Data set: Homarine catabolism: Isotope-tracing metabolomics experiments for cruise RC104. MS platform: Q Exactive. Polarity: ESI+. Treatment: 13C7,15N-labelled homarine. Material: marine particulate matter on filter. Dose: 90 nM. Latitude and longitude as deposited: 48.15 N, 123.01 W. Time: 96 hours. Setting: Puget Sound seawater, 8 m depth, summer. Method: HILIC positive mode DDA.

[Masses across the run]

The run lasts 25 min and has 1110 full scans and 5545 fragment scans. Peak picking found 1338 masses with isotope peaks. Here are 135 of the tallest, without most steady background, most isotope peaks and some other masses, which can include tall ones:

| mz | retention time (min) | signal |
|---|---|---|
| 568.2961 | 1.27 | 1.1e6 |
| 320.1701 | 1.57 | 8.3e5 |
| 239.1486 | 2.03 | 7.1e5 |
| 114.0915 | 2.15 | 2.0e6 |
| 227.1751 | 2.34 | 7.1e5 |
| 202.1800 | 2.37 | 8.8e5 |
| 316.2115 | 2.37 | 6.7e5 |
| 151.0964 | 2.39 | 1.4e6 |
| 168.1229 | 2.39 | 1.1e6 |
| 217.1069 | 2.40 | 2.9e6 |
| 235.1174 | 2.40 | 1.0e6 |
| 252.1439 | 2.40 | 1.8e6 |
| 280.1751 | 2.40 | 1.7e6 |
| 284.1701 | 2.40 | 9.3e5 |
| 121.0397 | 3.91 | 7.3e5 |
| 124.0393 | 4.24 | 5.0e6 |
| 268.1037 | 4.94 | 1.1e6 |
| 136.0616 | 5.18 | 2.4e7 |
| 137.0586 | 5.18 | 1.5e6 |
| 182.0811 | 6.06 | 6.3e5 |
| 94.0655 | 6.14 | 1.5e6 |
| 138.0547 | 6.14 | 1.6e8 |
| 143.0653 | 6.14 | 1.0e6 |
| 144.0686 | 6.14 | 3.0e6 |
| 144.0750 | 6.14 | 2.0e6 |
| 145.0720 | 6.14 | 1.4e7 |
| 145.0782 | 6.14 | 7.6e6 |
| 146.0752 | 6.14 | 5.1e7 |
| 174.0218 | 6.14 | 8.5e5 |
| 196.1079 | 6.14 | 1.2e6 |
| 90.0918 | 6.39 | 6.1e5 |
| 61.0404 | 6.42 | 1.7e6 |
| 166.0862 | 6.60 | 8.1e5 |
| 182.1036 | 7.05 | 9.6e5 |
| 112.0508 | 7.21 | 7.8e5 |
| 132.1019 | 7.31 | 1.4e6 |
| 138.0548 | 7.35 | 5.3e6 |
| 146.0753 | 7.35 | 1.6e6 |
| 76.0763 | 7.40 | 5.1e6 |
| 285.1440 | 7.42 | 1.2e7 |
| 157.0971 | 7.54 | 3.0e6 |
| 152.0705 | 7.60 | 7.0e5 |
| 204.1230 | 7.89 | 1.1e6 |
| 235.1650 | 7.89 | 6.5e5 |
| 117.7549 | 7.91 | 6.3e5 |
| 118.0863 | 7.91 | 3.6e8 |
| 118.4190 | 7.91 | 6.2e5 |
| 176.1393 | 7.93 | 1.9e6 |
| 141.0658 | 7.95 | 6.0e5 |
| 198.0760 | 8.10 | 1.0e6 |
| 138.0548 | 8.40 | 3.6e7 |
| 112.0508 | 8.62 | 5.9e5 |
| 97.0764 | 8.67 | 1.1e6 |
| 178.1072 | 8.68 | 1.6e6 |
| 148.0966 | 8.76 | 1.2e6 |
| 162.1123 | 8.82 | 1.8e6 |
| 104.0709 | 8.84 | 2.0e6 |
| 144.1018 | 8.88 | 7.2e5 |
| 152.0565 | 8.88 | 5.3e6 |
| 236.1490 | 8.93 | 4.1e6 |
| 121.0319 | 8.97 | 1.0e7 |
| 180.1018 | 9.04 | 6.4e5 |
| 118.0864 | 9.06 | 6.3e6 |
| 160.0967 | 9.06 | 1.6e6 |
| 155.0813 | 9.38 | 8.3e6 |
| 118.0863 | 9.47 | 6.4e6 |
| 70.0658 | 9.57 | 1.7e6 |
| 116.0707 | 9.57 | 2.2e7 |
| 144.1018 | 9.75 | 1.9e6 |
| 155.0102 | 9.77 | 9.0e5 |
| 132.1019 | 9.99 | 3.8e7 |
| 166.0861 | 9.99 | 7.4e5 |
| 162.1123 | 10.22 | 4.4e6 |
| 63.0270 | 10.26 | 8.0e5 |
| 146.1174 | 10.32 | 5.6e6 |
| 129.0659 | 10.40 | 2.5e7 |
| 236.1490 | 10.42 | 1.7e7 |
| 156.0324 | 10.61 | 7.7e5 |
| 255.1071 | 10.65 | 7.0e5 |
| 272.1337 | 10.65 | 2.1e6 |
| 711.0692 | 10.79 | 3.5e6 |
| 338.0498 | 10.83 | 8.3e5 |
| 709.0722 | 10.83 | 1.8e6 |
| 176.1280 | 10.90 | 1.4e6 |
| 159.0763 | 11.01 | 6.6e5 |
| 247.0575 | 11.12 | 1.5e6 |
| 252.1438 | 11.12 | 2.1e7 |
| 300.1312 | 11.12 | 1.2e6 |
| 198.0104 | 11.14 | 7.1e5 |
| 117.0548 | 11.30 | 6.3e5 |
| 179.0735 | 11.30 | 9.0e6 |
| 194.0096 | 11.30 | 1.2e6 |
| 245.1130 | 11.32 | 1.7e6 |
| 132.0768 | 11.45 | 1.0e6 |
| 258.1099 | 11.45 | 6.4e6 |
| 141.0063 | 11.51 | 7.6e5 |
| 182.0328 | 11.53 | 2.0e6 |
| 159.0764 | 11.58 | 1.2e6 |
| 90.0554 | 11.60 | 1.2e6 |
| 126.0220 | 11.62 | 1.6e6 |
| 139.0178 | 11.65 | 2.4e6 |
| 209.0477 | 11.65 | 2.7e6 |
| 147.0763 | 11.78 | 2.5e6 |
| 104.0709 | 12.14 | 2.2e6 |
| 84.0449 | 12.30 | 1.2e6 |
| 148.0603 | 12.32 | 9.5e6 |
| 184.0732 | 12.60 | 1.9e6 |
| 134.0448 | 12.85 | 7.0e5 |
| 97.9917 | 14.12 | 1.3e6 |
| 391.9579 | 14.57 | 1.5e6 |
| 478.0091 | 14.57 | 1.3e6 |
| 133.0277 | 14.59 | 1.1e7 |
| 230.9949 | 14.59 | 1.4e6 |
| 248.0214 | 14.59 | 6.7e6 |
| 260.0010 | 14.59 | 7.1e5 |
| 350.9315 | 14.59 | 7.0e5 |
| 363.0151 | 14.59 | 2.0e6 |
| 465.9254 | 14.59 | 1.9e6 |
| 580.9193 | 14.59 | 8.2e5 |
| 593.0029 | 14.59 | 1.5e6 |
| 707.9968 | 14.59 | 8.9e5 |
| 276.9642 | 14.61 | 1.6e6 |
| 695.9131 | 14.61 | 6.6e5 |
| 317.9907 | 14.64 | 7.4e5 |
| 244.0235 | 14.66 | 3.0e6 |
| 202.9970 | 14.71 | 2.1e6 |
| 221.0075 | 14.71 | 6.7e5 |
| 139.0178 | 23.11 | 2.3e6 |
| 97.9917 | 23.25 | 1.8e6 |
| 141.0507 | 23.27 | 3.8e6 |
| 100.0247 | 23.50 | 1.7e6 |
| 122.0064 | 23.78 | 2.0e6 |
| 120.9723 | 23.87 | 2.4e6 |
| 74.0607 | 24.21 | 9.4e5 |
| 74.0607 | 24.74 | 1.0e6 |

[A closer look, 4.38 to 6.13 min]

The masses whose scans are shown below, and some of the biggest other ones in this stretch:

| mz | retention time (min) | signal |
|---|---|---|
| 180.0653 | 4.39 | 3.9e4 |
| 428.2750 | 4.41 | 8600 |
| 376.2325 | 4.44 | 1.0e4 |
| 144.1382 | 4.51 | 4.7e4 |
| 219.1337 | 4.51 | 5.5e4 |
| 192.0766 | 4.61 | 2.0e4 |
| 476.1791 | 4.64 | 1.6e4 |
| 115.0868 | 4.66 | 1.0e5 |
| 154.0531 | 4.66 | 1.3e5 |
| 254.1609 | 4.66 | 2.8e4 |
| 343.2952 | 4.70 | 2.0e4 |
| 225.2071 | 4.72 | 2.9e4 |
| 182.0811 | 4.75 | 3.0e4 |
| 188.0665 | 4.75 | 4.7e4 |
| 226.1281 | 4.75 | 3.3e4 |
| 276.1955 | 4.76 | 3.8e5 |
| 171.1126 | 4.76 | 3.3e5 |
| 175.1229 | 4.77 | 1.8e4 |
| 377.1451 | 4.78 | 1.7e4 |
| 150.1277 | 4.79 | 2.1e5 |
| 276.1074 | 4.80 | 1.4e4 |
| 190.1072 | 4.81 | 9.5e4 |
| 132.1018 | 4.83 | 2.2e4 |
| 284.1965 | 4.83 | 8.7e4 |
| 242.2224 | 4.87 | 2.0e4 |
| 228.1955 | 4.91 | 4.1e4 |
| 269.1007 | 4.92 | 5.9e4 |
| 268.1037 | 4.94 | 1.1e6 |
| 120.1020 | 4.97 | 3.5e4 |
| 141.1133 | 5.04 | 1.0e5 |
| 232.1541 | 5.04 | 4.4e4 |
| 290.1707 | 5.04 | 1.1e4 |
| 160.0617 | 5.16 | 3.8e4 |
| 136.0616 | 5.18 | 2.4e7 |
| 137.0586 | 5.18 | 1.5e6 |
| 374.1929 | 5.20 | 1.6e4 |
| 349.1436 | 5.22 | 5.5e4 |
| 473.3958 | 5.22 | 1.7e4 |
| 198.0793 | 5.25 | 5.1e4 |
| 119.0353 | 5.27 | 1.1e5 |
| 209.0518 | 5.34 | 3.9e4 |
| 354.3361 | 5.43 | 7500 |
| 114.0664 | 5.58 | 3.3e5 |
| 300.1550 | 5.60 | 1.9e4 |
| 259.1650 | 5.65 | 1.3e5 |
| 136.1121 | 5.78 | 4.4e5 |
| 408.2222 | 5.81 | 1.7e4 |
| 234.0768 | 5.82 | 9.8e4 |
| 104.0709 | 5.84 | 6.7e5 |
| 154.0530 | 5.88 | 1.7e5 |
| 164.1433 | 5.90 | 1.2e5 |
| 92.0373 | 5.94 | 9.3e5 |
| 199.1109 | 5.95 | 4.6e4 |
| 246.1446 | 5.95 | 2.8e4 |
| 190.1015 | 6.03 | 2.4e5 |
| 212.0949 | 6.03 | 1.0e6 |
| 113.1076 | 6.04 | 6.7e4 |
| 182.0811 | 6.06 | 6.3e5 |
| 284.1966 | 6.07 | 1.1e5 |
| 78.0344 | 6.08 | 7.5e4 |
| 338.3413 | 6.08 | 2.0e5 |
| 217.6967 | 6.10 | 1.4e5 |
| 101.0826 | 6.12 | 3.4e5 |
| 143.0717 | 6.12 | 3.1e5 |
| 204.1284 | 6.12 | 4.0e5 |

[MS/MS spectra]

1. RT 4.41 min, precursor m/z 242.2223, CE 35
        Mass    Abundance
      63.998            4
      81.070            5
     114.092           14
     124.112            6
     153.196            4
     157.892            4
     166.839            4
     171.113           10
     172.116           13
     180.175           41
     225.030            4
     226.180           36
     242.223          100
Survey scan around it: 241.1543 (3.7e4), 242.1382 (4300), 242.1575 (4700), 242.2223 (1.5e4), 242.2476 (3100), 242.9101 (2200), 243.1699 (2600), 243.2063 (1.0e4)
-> Low-mass fragments fit 124.112 C8H14N+, 114.092 C6H12NO+, 81.070 C6H9+.

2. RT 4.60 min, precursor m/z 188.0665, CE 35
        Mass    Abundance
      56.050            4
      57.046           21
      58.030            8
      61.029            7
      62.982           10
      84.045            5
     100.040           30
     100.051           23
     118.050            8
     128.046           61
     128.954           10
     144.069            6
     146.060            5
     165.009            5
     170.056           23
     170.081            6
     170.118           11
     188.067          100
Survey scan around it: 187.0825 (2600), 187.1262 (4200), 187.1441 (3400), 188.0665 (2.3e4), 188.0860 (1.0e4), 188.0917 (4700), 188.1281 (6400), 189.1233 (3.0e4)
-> Ion formula C6H10N3O4+; adduct and structure open. Confidence 0.91.
Possible structures for C6H9N3O4 [M+H]+ (probability):
0.09 COC(=O)C1NCC(O)=NN=C1O (in silico)
0.04 (3,5-dioxo-1,2,4-triazinan-2-yl)methyl acetate, CC(=O)OCN1NCC(=O)NC1=O
0.87 something else
Peak formulas, by exact mass:
m/z 188.067 precursor
m/z 170.056 C6H8N3O3+
m/z 128.046 C4H6N3O2+
m/z 118.050 C4H8NO3+
m/z 100.051 C3H6N3O+
m/z 100.040 C4H6NO2+
m/z 84.045 C4H6NO+
m/z 61.029 C2H5O2+
m/z 58.030 C2H4NO+
m/z 57.046 C2H5N2+
m/z 56.050 C3H6N+

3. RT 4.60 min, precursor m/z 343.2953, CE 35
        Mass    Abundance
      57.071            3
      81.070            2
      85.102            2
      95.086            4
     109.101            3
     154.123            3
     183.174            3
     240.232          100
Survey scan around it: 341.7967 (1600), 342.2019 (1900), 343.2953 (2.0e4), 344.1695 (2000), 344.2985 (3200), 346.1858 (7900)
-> [M]+, C19H39N2O3, CCCCCCCCCCCC(=O)NCCC[N+](C)(C)CC(=O)O, Lauramidopropyl betaine [level 2] Branching and double-bond position are not determined by this spectrum. Compound class: Organic acids and derivatives / Carboxylic acids and derivatives.
Peak formulas, by exact mass:
m/z 240.232 C15H30NO+
m/z 109.101 C8H13+
m/z 95.086 C7H11+
m/z 85.102 C6H13+
m/z 57.071 C4H9+

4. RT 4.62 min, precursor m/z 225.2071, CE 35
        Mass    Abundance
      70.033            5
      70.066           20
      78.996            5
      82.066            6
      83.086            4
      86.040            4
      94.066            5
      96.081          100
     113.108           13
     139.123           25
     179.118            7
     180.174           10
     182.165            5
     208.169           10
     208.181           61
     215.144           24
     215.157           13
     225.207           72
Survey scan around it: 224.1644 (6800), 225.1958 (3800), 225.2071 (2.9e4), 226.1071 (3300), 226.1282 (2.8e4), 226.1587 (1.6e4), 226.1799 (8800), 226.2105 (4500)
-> Likely formula C12H24N4 ([M+H]+, ion C12H25N4+). Confidence 0.89.
Possible structures for C12H24N4 [M+H]+ (probability):
0.14 CC1CC2NC(C)NC3NC(C)CC(N1)C23
0.10 5,12-dimethyl-1,4,8,11-tetrazacyclotetradeca-4,11-diene, CC1=NCCNCCC(C)=NCCNCC1
0.04 CC1CC2NC(C)CC3NC(C)CC(N1)N32
0.72 something else
Peak formulas, by exact mass:
m/z 225.207 precursor
m/z 208.181 C12H22N3+
m/z 182.165 C10H20N3+
m/z 139.123 C8H15N2+
m/z 113.108 C6H13N2+
m/z 96.081 C6H10N+
m/z 94.066 C6H8N+
m/z 83.086 C6H11+
m/z 82.066 C5H8N+
m/z 70.066 C4H8N+

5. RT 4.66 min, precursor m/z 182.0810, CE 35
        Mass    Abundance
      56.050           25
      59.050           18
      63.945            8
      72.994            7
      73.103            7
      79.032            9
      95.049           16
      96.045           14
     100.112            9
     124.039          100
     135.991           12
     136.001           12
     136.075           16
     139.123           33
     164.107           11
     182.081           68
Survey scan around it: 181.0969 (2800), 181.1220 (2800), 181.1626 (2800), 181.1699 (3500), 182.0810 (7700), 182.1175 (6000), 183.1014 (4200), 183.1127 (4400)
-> Ion formula C9H12NO3+; adduct and structure open. Confidence 0.96.
Possible structures for C9H11NO3 [M+H]+ (probability):
0.25 3-hydroxypropyl pyridine-4-carboxylate, O=C(OCCCO)c1ccncc1
0.03 2-methoxyethyl pyridine-4-carboxylate, COCCOC(=O)c1ccncc1
0.72 something else
Peak formulas, by exact mass:
m/z 182.081 precursor
m/z 136.075 C8H10NO+
m/z 124.039 C6H6NO2+
m/z 96.045 C5H6NO+
m/z 95.049 C6H7O+
m/z 59.050 C3H7O+
m/z 56.050 C3H6N+

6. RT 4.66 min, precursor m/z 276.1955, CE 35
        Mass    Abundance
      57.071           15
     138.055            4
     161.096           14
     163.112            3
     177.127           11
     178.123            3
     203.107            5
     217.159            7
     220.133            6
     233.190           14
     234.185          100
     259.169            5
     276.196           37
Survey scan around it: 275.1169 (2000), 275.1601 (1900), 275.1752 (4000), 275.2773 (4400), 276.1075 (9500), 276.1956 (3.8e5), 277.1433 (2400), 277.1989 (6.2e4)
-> Ion formula C17H26NO2+; adduct and structure open. Confidence 0.93.
Possible structures for C17H25NO2 [M+H]+ (probability):
0.10 CC(C)(C)c1cc(C2CC(=O)N2)cc(C(C)(C)C)c1O (in silico)
0.03 3-(3,5-ditert-butyl-2-hydroxyphenyl)prop-2-enamide, CC(C)(C)c1cc(C=CC(N)=O)c(O)c(C(C)(C)C)c1
0.87 something else
Peak formulas, by exact mass:
m/z 276.196 precursor
m/z 259.169 C17H23O2+
m/z 234.185 C15H24NO+
m/z 233.190 C16H25O+
m/z 220.133 C13H18NO2+
m/z 217.159 C15H21O+
m/z 203.107 C13H15O2+
m/z 177.127 C12H17O+
m/z 161.096 C11H13O+
m/z 57.071 C4H9+

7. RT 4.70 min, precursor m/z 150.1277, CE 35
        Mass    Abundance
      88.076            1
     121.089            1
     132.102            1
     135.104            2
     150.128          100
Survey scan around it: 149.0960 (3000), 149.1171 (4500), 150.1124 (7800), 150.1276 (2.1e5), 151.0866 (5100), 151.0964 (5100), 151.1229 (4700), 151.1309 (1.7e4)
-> Ion formula C10H16N+; adduct and structure open. Confidence 0.99.
Peak formulas, by exact mass:
m/z 150.128 precursor
m/z 135.104 C9H13N+•
m/z 121.089 C8H11N+•

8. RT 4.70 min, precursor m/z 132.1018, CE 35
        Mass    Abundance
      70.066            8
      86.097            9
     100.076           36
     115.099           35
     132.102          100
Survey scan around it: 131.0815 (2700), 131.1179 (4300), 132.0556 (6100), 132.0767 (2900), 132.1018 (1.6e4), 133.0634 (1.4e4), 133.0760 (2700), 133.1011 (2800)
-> Likely formula C6H13NO2 ([M+H]+, ion C6H14NO2+). Confidence 0.82.
Possible structures (probability):
0.07 4-ethyl-4-hydroxymorpholin-4-ium, CC[N+]1(O)CCOCC1 as [M]+
0.03 1-nitrohexane, CCCCCC[N+](=O)[O-] as [M+H]+
0.90 something else
Peak formulas, by exact mass:
m/z 132.102 precursor
m/z 100.076 C5H10NO+
m/z 86.097 C5H12N+
m/z 70.066 C4H8N+

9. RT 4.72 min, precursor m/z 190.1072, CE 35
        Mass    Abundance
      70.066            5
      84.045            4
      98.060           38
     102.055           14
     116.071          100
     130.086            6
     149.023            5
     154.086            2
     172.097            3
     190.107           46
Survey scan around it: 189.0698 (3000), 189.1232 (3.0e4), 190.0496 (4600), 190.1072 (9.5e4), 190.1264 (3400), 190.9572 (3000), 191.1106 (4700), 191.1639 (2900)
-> Ion formula C8H16NO4+; adduct and structure open. Confidence 1.00.
Peak formulas, by exact mass:
m/z 190.107 precursor
m/z 130.086 C6H12NO2+
m/z 116.071 C5H10NO2+
m/z 102.055 C4H8NO2+
m/z 98.060 C5H8NO+
m/z 84.045 C4H6NO+
m/z 70.066 C4H8N+

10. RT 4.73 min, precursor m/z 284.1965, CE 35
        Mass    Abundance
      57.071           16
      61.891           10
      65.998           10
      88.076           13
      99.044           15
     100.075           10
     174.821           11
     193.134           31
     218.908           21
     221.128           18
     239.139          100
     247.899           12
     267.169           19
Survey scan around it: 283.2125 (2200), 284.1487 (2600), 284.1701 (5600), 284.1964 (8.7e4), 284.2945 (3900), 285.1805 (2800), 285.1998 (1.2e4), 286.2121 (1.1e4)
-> Ion formula probably C14H26N3O3+. Confidence 0.86.
Peak formulas, by exact mass:
m/z 239.139 C12H19N2O3+
m/z 221.128 C12H17N2O2+
m/z 193.134 C11H17N2O+
m/z 99.044 C5H7O2+
m/z 88.076 C4H10NO+
m/z 65.998 C3NO+
m/z 57.071 C4H9+

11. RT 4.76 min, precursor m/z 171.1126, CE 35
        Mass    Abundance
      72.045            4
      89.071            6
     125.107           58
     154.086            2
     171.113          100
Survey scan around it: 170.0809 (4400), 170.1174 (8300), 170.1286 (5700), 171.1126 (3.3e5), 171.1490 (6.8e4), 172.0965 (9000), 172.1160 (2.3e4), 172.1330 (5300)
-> Likely formula C8H14N2O2 ([M+H]+, ion C8H15N2O2+). Confidence 0.85. Class: Carboxylic acids and derivatives.
Peak formulas, by exact mass:
m/z 171.113 precursor
m/z 125.107 C7H13N2+
m/z 89.071 C3H9N2O+
m/z 72.045 C3H6NO+

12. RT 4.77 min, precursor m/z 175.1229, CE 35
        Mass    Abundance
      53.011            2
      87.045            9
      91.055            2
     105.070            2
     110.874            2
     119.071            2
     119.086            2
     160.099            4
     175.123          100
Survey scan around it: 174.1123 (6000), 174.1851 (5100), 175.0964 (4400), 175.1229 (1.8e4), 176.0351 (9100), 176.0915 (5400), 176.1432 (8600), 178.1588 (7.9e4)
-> Ion formula probably C11H15N2+. This scan alone may not settle the call.

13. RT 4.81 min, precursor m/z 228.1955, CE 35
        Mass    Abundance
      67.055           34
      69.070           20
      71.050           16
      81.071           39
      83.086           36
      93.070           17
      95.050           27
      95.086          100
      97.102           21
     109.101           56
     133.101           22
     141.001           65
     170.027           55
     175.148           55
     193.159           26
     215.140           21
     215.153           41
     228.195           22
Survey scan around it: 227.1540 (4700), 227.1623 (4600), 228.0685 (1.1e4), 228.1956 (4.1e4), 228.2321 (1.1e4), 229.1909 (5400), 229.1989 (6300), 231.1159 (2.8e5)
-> Ion formula C13H26NO2+; adduct and structure open. Confidence 1.00.
Peak formulas, by exact mass:
m/z 228.195 precursor
m/z 193.159 C13H21O+
m/z 175.148 C13H19+
m/z 133.101 C10H13+
m/z 109.101 C8H13+
m/z 97.102 C7H13+
m/z 95.086 C7H11+
m/z 95.050 C6H7O+
m/z 93.070 C7H9+
m/z 83.086 C6H11+
m/z 81.071 C6H9+
m/z 71.050 C4H7O+
m/z 69.070 C5H9+
m/z 67.055 C5H7+

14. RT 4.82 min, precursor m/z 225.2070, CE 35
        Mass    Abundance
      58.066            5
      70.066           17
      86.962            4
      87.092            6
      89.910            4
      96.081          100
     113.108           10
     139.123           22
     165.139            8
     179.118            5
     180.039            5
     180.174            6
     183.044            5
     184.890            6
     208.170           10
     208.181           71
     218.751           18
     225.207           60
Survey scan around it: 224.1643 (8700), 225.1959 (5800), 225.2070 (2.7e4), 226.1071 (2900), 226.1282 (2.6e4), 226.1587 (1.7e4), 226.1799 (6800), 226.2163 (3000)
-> Likely formula C12H24N4 ([M+H]+, ion C12H25N4+). Confidence 0.91.
Possible structures for C12H24N4 [M+H]+ (probability):
0.14 CC1CC2NC(C)NC3NC(C)CC(N1)C23
0.10 5,12-dimethyl-1,4,8,11-tetrazacyclotetradeca-4,11-diene, CC1=NCCNCCC(C)=NCCNCC1
0.04 CC1CC2NC(C)CC3NC(C)CC(N1)N32
0.72 something else
Peak formulas, by exact mass:
m/z 225.207 precursor
m/z 208.181 C12H22N3+
m/z 165.139 C10H17N2+
m/z 139.123 C8H15N2+
m/z 113.108 C6H13N2+
m/z 96.081 C6H10N+
m/z 87.092 C4H11N2+
m/z 70.066 C4H8N+
m/z 58.066 C3H8N+

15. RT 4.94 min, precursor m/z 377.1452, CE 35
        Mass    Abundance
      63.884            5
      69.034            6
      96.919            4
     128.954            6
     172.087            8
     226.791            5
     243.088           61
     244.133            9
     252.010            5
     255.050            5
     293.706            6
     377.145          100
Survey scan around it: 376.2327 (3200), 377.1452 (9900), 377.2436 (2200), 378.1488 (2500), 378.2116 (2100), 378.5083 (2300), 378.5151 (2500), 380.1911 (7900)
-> [M+H]+ of C17H20N4O6; best candidate, uncertain: Riboflavin, Cc1cc2nc3c(=O)[nH]c(=O)nc-3n(CC(O)C(O)C(O)CO)c2cc1C. Confidence 0.61. Class: Pteridines and derivatives.
Possible structures for C17H20N4O6 [M+H]+ (probability):
0.61 Riboflavin, Cc1cc2nc3c(=O)[nH]c(=O)nc-3n(CC(O)C(O)C(O)CO)c2cc1C
0.19 Cc1ccc2c(nc3c(=O)[nH]c(=O)nc-3n2CC(O)C(O)C(O)CO)c1C
0.05 Cc1ccc2nc3c(=O)[nH]c(=O)nc-3n(CC(O)C(O)C(O)CO)c2c1C
0.15 something else
Peak formulas, by exact mass:
m/z 377.145 precursor
m/z 244.133 C15H18NO2+
m/z 172.087 C10H10N3+
m/z 69.034 C4H5O+

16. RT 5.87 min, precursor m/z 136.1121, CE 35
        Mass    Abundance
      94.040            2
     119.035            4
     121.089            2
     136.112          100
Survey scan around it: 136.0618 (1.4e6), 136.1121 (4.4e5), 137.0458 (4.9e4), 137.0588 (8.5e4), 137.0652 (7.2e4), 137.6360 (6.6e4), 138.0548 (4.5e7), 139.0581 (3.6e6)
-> Ion formula probably C9H14N+. The spectrum may be mixed.

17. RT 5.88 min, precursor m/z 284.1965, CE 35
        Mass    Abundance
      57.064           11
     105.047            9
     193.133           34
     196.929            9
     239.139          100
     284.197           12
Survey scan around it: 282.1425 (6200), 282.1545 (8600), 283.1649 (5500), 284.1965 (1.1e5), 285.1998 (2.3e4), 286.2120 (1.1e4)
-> Ion formula probably C14H26N3O3+. This scan alone may not settle the call.

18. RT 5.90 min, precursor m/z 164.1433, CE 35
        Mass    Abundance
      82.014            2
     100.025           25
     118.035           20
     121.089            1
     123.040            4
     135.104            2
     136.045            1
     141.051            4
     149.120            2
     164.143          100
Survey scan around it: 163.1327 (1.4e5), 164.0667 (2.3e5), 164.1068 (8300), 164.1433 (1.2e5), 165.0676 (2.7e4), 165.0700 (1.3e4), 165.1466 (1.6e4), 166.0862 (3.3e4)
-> Ion formula probably C11H18N+. The call may need more than this one scan. The spectrum may be mixed.

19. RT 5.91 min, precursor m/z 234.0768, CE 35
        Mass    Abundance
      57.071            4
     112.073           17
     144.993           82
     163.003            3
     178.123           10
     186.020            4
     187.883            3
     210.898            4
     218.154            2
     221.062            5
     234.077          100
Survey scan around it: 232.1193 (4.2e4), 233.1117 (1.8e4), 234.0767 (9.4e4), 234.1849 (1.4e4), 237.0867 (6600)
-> [M+Na]+ of C7H17NO4S; best candidate, uncertain: C[N+](C)(CCO)CCCS(=O)(=O)[O-]. Confidence 0.54. Class: Organic sulfonic acids and derivatives.
Possible structures for C7H17NO4S [M+Na]+ (probability):
0.54 C[N+](C)(CCO)CCCS(=O)(=O)[O-]
0.46 something else
Peak formulas, by exact mass:
m/z 234.077 precursor
m/z 144.993 C3H6NaO3S+
m/z 112.073 C4H11NNaO+
m/z 57.071 C4H9+

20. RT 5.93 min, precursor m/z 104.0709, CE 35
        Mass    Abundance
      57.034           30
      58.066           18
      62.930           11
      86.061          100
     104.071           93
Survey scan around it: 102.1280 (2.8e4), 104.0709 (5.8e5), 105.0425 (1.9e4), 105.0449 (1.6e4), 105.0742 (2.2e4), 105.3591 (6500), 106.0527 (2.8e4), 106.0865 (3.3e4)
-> Likely 3-aminoisobutanoic acid, CC(CN)C(=O)O (C4H9NO2, [M+H]+). Confidence 0.80.
Possible structures for C4H9NO2 [M+H]+ (probability):
0.80 3-aminoisobutanoic acid, CC(CN)C(=O)O
0.20 something else
Peak formulas, by exact mass:
m/z 104.071 precursor
m/z 86.061 C4H8NO+
m/z 58.066 C3H8N+
m/z 57.034 C3H5O+

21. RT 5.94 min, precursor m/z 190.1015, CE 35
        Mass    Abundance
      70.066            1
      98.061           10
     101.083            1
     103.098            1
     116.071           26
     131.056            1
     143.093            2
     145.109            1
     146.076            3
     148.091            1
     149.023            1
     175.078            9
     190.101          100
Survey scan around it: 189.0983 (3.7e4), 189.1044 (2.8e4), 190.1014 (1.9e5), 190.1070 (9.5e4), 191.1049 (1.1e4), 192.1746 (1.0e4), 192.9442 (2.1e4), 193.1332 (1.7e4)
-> Low-mass fragments fit 98.061 C5H8NO+.

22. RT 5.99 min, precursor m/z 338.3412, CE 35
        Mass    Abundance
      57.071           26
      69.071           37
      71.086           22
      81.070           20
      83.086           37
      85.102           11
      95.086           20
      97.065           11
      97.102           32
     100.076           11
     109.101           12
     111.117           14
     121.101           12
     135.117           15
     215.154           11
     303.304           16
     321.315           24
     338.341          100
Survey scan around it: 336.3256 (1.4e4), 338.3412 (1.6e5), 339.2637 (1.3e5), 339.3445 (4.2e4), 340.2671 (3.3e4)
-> Likely the lipid FA 22:1 amide (C22H43NO, [M+H]+). Confidence 0.85.
Peak formulas, by exact mass:
m/z 338.341 precursor
m/z 135.117 C10H15+
m/z 121.101 C9H13+
m/z 111.117 C8H15+
m/z 109.101 C8H13+
m/z 100.076 C5H10NO+
m/z 97.102 C7H13+
m/z 97.065 C6H9O+
m/z 95.086 C7H11+
m/z 85.102 C6H13+
m/z 83.086 C6H11+
m/z 81.070 C6H9+
m/z 71.086 C5H11+
m/z 69.071 C5H9+
m/z 57.071 C4H9+

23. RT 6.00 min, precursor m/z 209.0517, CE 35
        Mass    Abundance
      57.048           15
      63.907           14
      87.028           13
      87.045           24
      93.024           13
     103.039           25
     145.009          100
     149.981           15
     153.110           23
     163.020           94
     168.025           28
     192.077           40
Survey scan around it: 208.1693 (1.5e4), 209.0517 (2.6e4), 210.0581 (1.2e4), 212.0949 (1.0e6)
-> No confident match or formula.

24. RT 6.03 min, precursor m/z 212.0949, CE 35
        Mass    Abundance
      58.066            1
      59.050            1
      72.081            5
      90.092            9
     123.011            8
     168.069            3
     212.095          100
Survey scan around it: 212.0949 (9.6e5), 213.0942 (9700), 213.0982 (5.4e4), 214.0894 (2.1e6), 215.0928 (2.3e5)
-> Ion formula C7H18NO4S+; adduct and structure open. Confidence 1.00. Class: Organic sulfonic acids and derivatives.
Peak formulas, by exact mass:
m/z 212.095 precursor
m/z 168.069 C5H14NO3S+
m/z 123.011 C3H7O3S+
m/z 90.092 C4H12NO+
m/z 72.081 C4H10N+
m/z 59.050 C3H7O+
m/z 58.066 C3H8N+

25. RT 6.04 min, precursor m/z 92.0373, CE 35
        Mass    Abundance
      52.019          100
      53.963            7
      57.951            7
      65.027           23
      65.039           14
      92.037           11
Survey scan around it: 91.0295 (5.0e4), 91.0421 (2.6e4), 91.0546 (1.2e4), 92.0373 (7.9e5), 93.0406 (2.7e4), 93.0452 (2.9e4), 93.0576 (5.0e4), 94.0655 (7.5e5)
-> Mass differences fit HCN to 65.027.

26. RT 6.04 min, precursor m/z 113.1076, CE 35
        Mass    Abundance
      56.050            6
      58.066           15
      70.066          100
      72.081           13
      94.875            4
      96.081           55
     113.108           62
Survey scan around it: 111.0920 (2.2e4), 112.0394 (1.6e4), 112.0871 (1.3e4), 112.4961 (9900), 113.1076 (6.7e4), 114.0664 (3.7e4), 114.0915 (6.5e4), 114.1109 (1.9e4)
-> Mass differences fit NH3 to 96.081. Low-mass fragments fit 96.081 C6H10N+, 72.081 C4H10N+, 70.066 C4H8N+. Possible markers: 70.066 (proline immonium).

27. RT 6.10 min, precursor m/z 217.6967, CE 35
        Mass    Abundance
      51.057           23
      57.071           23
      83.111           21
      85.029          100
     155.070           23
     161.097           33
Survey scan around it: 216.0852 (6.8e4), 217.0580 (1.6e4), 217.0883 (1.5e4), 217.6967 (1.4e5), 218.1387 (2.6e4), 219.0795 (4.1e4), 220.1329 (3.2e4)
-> Unassigned.

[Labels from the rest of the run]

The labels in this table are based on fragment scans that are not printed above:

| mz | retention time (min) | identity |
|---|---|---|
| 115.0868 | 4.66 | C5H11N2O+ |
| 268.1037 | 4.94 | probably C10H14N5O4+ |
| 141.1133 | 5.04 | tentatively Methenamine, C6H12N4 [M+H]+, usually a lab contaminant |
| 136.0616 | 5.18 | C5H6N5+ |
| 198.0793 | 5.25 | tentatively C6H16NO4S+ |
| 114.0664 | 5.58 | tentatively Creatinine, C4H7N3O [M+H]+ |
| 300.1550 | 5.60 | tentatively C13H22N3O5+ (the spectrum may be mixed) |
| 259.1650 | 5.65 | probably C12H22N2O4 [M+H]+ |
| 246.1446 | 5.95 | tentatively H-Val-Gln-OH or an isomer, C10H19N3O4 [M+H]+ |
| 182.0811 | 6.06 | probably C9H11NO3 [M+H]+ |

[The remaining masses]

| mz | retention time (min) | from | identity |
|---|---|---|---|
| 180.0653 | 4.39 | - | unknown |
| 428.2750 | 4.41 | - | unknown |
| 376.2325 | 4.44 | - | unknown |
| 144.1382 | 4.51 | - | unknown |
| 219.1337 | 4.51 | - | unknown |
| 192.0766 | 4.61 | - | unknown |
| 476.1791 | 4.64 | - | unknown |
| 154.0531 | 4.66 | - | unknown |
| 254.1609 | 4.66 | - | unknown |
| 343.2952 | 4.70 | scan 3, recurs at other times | putatively Lauramidopropyl betaine or an isomer, C19H39N2O3 [M]+, usually a lab contaminant (perhaps background, or a peak's tail) |
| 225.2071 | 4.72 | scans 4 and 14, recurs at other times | probably C12H24N4 [M+H]+ (perhaps background, or a peak's tail) |
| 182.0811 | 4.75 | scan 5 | C9H12NO3+ |
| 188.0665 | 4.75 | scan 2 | C6H10N3O4+ |
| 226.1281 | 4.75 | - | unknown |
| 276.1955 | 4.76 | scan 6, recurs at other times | C17H26NO2+ (perhaps background, or a peak's tail) |
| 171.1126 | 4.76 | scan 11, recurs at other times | probably C8H14N2O2 [M+H]+ (perhaps background, or a peak's tail) |
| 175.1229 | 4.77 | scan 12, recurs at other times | tentatively C11H15N2+ (perhaps background, or a peak's tail) |
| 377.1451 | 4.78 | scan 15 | tentatively Riboflavin, C17H20N4O6 [M+H]+ |
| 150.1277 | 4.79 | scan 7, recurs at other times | C10H16N+ (perhaps background, or a peak's tail) |
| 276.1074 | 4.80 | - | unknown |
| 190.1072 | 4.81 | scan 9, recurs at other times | C8H16NO4+ (perhaps background, or a peak's tail) |
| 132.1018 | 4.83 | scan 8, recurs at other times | probably C6H13NO2 [M+H]+ (perhaps background, or a peak's tail) |
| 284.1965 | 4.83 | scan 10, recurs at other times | tentatively C14H26N3O3+ (perhaps background, or a peak's tail) |
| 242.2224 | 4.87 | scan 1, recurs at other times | unknown (perhaps background, or a peak's tail) |
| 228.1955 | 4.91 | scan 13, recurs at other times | C13H26NO2+ (perhaps background, or a peak's tail) |
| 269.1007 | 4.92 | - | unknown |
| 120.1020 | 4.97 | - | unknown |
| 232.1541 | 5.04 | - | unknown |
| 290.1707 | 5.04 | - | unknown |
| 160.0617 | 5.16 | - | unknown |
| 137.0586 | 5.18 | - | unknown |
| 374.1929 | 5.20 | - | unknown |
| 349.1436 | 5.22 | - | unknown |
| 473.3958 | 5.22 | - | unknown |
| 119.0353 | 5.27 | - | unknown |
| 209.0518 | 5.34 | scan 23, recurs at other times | unknown (perhaps background, or a peak's tail) |
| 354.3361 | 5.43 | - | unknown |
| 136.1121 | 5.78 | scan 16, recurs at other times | tentatively C9H14N+ (the spectrum may be mixed) (perhaps background, or a peak's tail) |
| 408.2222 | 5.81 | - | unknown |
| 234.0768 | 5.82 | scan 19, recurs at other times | tentatively C[N+](C)(CCO)CCCS(=O)(=O)[O-], C7H17NO4S [M+Na]+, usually a lab contaminant (perhaps background, or a peak's tail) |
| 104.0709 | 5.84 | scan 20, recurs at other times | likely 3-aminoisobutanoic acid, C4H9NO2 [M+H]+ (perhaps background, or a peak's tail) |
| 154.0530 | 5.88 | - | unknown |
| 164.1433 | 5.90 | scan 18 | tentatively C11H18N+ (the spectrum may be mixed) |
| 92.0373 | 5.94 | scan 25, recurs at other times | unknown (perhaps background, or a peak's tail) |
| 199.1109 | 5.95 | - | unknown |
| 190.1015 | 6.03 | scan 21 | unknown |
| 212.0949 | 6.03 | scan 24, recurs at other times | C7H18NO4S+ (perhaps background, or a peak's tail) |
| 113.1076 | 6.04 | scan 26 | unknown |
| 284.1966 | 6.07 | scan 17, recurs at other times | tentatively C14H26N3O3+ (perhaps background, or a peak's tail) |
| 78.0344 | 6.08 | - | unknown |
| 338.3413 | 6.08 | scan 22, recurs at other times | likely FA 22:1 amide, C22H43NO [M+H]+, usually a lab contaminant (perhaps background, or a peak's tail) |
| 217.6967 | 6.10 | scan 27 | unknown |
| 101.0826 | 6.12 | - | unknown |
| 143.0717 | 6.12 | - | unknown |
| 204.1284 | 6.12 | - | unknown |